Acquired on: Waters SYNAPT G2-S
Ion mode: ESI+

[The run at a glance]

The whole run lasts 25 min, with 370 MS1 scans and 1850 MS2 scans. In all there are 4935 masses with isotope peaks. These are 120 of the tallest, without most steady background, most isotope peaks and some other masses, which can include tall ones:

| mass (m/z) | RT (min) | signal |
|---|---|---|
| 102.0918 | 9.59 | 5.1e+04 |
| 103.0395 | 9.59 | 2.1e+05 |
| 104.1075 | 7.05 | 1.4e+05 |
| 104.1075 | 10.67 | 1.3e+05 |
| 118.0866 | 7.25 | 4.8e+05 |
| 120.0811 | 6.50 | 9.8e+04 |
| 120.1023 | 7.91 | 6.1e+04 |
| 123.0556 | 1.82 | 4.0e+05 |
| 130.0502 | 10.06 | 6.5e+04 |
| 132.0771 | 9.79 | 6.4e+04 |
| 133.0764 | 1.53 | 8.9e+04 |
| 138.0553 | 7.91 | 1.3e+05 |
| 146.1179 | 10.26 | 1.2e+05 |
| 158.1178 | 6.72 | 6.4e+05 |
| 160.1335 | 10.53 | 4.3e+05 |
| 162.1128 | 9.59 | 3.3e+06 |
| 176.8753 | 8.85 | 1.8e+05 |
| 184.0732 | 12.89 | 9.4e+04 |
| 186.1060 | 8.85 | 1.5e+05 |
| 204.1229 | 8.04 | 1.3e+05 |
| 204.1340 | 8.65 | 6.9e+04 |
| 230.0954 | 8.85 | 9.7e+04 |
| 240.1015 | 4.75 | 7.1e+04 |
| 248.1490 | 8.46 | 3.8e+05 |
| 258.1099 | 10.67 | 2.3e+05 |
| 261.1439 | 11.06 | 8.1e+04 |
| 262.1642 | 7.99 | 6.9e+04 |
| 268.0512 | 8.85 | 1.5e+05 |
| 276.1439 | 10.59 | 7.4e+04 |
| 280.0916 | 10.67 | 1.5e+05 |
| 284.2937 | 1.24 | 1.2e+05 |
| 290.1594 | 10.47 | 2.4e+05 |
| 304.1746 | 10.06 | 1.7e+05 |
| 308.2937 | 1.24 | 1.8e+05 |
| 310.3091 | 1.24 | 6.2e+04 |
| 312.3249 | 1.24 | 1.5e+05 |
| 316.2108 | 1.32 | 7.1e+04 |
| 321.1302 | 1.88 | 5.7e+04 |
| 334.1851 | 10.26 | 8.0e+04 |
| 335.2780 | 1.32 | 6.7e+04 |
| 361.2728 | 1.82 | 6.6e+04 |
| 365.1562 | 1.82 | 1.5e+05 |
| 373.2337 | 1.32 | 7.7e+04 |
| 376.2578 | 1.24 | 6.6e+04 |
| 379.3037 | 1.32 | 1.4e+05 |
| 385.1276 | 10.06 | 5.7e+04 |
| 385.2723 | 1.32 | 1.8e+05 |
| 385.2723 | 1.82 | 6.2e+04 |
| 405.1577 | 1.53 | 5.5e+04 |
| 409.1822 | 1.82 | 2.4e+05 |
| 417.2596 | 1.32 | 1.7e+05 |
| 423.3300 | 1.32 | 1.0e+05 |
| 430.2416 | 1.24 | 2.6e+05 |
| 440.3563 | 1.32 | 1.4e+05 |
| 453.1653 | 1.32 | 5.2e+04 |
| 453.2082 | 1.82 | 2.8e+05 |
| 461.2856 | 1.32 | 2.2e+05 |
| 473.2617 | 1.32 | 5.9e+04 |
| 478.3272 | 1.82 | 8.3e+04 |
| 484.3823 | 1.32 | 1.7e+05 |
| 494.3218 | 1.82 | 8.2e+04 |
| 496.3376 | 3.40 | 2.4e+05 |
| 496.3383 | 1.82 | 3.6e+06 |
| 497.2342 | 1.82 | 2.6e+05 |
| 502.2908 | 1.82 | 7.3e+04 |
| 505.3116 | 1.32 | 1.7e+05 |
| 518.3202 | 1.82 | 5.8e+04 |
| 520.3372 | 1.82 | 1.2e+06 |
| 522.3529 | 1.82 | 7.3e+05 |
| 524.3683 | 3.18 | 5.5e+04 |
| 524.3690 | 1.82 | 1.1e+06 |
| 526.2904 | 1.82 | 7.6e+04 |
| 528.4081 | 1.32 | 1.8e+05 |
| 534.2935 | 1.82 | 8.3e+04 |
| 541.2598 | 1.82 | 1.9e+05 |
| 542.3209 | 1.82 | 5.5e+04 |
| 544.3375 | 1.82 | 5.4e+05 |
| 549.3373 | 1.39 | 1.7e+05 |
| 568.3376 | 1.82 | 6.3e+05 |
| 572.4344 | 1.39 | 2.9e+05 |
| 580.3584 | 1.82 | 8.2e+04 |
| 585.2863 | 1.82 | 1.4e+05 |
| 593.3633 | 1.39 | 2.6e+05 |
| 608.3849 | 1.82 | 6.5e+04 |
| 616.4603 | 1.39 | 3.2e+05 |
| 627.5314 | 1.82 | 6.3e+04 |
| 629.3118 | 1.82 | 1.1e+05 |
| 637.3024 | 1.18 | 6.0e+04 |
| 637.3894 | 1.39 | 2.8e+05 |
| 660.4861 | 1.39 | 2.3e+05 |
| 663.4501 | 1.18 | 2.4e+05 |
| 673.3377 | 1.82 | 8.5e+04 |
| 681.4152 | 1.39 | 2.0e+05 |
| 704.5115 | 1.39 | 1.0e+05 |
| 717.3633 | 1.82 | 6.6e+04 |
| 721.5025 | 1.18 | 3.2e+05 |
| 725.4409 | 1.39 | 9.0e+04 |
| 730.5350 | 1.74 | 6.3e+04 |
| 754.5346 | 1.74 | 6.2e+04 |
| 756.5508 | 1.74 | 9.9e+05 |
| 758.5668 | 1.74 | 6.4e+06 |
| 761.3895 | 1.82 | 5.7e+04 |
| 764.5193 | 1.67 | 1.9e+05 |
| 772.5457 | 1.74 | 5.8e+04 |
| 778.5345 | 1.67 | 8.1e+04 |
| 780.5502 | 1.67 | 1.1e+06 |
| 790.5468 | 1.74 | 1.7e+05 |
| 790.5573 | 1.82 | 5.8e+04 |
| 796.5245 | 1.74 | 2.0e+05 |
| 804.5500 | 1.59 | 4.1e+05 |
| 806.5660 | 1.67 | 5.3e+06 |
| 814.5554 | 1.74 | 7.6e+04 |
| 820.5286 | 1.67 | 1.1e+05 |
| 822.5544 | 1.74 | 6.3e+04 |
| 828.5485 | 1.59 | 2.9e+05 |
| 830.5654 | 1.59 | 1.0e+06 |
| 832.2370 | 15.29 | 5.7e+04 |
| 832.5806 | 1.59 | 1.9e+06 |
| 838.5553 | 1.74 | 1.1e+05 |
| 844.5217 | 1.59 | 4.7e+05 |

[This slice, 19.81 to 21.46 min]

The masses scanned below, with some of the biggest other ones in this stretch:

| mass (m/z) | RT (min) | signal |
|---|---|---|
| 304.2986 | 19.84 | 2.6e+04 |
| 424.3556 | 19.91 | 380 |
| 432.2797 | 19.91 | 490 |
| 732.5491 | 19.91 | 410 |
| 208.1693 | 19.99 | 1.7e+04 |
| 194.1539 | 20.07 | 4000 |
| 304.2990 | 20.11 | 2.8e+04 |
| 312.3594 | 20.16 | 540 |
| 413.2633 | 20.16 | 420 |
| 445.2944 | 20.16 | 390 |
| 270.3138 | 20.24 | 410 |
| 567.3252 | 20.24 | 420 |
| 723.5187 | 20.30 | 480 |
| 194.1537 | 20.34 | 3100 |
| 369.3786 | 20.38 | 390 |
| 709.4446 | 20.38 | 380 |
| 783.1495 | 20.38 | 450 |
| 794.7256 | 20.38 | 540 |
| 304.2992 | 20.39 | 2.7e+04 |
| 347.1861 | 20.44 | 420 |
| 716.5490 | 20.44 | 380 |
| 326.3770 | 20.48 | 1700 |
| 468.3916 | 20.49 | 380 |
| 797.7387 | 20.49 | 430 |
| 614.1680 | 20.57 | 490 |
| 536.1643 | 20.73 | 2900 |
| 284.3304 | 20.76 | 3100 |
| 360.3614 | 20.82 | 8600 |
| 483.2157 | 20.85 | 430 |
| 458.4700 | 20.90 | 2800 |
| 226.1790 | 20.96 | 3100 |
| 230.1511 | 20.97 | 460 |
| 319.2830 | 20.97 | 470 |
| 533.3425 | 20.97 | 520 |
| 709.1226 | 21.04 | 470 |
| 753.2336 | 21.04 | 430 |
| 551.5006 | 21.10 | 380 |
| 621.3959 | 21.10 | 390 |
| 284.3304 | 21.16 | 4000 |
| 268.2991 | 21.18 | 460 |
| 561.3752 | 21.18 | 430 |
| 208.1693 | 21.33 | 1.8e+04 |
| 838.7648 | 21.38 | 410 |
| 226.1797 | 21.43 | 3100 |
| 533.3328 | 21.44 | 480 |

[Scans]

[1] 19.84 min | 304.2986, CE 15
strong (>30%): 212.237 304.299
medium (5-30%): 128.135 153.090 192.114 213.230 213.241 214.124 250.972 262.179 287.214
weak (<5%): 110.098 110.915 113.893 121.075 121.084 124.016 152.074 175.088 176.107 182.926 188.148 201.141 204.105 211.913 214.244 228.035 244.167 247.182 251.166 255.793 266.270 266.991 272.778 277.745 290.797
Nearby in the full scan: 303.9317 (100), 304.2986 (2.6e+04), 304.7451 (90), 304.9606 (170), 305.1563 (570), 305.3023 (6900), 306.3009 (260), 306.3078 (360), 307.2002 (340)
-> Tentatively Benzododecinium, CCCCCCCCCCCC[N+](C)(C)Cc1ccccc1 or a related isomer (C21H38N, [M]+). (p = 0.57). Class: Benzene and substituted derivatives.
Peaks:
- 212.237: C14H30N+ (loss of C7H8)
- 304.299: C21H38N+ precursor

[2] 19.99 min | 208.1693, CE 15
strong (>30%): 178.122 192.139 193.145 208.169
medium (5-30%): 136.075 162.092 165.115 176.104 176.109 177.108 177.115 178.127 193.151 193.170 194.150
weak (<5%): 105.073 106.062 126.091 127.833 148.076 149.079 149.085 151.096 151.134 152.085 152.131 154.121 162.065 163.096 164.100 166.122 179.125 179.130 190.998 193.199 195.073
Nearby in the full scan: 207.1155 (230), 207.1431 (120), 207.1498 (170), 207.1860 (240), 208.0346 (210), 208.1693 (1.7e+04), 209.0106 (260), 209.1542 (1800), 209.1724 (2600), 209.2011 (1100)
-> Ion formula probably C13H22NO+. Another ion of the same compound would help confirm this.

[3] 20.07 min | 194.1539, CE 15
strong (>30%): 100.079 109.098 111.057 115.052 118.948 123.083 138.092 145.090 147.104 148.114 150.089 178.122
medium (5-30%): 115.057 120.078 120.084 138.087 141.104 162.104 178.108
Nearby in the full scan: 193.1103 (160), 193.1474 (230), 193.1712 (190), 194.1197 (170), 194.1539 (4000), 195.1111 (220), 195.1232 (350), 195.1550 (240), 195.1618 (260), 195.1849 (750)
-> Ion formula probably C12H20NO+. Some main peaks are unassigned, so the spectrum may be mixed.

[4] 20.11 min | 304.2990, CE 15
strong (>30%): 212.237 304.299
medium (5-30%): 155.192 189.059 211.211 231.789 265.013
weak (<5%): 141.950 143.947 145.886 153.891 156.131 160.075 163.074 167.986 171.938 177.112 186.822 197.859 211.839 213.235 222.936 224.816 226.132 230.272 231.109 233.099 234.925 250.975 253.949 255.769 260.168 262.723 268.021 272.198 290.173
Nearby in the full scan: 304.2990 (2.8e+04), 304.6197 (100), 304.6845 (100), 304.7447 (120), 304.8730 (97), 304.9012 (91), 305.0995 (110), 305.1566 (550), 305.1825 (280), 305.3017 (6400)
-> Tentatively Benzododecinium, CCCCCCCCCCCC[N+](C)(C)Cc1ccccc1 or a related isomer (C21H38N, [M]+). (p = 0.57). Class: Benzene and substituted derivatives.
Peaks:
- 212.237: C14H30N+ (loss of C7H8)
- 304.299: C21H38N+ precursor

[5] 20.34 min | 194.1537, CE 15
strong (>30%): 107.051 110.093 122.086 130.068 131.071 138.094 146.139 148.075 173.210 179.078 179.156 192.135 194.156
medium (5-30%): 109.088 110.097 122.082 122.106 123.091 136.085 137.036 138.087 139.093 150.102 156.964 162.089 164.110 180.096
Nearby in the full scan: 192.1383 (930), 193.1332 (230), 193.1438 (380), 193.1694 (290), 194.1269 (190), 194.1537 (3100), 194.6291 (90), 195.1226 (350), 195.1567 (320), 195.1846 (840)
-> Low-mass fragments fit 110.097 C7H12N+.

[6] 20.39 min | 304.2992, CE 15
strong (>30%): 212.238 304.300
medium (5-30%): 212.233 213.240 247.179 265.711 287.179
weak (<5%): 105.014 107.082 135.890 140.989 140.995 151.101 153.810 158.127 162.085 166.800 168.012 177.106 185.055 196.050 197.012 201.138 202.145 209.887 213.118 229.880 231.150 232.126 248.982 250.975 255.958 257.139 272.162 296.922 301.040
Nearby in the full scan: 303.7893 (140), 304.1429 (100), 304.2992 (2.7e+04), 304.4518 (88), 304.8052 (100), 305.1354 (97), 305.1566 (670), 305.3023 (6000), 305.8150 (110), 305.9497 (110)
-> Tentatively Benzododecinium, CCCCCCCCCCCC[N+](C)(C)Cc1ccccc1 or a related isomer (C21H38N, [M]+). (p = 0.55).
Structure candidates for C21H38N [M]+, most likely first:
- Benzododecinium, CCCCCCCCCCCC[N+](C)(C)Cc1ccccc1 (0.20)
- none of these (0.80)
Peaks:
- 212.238: C14H30N+ (loss of C7H8)
- 304.300: C21H38N+ precursor

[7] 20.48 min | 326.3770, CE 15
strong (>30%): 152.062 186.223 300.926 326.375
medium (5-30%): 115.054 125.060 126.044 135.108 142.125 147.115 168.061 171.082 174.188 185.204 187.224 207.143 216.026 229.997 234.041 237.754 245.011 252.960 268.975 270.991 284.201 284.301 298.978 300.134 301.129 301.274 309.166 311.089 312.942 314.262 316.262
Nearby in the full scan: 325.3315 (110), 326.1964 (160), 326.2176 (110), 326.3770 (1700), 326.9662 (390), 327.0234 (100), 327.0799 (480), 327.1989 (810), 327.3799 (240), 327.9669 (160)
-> Ion formula probably C22H48N+. A better scan would help confirm this. Some main peaks are unassigned, so the spectrum may be mixed. The spectrum may be mixed.

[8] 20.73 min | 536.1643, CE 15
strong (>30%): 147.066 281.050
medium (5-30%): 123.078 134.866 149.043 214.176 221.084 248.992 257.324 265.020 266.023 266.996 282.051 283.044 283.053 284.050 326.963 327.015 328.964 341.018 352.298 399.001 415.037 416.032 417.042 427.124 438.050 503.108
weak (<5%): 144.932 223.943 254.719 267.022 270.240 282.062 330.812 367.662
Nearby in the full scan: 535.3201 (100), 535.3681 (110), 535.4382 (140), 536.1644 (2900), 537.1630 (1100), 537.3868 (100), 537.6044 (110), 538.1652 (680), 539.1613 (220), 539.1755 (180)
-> Likely siloxane background ion. A better scan would help confirm this. (p = 0.93)

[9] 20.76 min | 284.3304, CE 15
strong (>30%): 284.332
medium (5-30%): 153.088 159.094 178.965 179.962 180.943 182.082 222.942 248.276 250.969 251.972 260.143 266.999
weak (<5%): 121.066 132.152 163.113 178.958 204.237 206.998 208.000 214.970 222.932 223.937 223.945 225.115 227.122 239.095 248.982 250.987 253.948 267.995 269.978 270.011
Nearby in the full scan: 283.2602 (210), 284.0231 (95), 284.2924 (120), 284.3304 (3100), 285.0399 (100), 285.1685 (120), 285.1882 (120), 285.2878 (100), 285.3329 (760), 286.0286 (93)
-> Ion formula probably C19H42N+.

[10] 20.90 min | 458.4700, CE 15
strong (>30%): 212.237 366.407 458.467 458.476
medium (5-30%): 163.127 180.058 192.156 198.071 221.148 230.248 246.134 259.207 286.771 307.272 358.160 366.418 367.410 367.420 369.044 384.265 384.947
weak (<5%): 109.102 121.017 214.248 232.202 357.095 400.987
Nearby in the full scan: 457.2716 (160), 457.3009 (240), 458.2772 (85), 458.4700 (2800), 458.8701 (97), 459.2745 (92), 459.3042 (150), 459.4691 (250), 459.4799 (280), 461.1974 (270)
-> Likely formula C32H60N ([M]+, ion C32H60N+).

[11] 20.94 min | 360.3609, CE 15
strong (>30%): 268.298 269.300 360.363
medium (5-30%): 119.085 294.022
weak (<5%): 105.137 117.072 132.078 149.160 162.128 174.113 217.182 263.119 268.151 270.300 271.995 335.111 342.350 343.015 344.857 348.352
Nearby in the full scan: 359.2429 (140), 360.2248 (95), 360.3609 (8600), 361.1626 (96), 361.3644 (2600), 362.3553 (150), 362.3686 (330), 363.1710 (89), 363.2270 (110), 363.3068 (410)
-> Ion formula C25H46N+; adduct and structure open.

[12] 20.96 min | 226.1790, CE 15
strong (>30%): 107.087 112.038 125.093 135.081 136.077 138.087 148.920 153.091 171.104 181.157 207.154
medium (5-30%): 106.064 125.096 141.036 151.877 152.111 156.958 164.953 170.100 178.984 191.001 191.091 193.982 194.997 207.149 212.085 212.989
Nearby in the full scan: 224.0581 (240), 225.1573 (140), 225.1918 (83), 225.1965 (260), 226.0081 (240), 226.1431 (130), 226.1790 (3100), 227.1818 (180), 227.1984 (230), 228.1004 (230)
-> Ion formula probably C13H24NO2+. Some main peaks are unassigned, so the spectrum may be mixed.

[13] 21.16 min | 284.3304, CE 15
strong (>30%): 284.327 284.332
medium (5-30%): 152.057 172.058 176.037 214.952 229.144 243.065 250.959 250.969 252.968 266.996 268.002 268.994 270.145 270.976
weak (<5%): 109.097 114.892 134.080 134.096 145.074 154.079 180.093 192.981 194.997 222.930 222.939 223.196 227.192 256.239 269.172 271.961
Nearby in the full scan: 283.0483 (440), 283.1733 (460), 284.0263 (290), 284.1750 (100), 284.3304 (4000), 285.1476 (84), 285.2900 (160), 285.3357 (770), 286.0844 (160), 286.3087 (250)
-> Ion formula probably C19H42N+.

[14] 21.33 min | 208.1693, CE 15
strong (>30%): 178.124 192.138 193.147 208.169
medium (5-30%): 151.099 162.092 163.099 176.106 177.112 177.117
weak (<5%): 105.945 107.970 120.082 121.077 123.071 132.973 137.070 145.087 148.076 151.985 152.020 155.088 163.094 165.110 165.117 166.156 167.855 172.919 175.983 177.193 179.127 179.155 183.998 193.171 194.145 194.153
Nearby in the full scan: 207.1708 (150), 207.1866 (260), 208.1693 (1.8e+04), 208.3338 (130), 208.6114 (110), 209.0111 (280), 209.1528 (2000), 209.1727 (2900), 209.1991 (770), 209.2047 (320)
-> Ion formula probably C13H22NO+. (p = 0.57).
Structure candidates for C13H21NO [M+H]+, most likely first:
- CC(C)(C)c1ccc(O)c(C(C)(C)C)n1 (in silico) (0.13)
- none of these (0.87)
Peaks:
- 178.124: C11H16NO+ (loss of C2H6)
- 192.138: C12H18NO+ (loss of CH4)
- 193.147: C12H19NO+•
- 208.169: C13H22NO+ precursor

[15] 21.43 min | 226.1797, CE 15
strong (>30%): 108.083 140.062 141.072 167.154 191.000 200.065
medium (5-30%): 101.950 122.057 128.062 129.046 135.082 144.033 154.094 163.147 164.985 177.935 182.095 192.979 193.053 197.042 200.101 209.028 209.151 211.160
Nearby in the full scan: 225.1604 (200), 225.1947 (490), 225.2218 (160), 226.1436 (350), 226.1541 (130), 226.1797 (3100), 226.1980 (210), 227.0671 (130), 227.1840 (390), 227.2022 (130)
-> Ion formula probably C13H24NO2+. A better scan would help confirm this. Some main peaks are unassigned, so the spectrum may be mixed.

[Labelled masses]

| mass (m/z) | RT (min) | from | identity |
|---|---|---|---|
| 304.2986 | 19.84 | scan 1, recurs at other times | tentatively Benzododecinium or an isomer, C21H38N [M]+, usually a lab contaminant (perhaps background, or a peak's tail) |
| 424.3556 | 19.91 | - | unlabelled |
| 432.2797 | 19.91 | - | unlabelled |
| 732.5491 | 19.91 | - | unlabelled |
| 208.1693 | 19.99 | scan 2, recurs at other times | tentatively C13H22NO+ (perhaps background, or a peak's tail) |
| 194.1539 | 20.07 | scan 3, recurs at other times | tentatively C12H20NO+ (the spectrum may be mixed) (perhaps background, or a peak's tail) |
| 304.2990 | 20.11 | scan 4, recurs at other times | tentatively Benzododecinium or an isomer, C21H38N [M]+, usually a lab contaminant (perhaps background, or a peak's tail) |
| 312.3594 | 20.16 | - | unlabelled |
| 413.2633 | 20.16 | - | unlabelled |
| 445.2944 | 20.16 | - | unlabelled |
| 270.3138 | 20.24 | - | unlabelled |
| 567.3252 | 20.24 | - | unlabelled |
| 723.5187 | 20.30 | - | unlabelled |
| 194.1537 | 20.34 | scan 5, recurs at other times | unlabelled (perhaps background, or a peak's tail) |
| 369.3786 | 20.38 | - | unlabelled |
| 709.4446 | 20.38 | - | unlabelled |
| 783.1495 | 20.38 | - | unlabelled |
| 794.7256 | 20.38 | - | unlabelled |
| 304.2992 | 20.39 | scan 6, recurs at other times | tentatively Benzododecinium or an isomer, C21H38N [M]+, usually a lab contaminant (perhaps background, or a peak's tail) |
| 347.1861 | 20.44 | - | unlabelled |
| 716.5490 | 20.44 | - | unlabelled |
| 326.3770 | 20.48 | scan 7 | tentatively C22H48N+ (the spectrum may be mixed) |
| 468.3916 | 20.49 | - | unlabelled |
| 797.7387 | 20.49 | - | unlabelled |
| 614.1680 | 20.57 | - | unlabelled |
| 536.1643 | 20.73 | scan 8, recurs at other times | probably a siloxane background ion (perhaps background, or a peak's tail) |
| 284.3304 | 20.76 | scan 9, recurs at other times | tentatively C19H42N+ (perhaps background, or a peak's tail) |
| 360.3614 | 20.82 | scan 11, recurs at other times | probably C25H46N+ (perhaps background, or a peak's tail) |
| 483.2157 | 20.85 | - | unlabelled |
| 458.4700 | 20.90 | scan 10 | probably C32H60N [M]+ |
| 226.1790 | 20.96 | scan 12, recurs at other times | tentatively C13H24NO2+ (the spectrum may be mixed) (perhaps background, or a peak's tail) |
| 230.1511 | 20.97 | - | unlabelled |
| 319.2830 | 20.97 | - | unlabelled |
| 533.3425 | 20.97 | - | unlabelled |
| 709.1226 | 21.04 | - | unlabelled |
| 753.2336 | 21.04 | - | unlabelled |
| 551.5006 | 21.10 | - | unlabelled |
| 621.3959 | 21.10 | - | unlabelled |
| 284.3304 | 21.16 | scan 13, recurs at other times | tentatively C19H42N+ (perhaps background, or a peak's tail) |
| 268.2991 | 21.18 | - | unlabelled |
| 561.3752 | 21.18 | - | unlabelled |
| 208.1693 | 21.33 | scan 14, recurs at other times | tentatively C13H22NO+ (perhaps background, or a peak's tail) |
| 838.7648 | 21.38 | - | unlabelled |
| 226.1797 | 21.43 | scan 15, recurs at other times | tentatively C13H24NO2+ (the spectrum may be mixed) (perhaps background, or a peak's tail) |
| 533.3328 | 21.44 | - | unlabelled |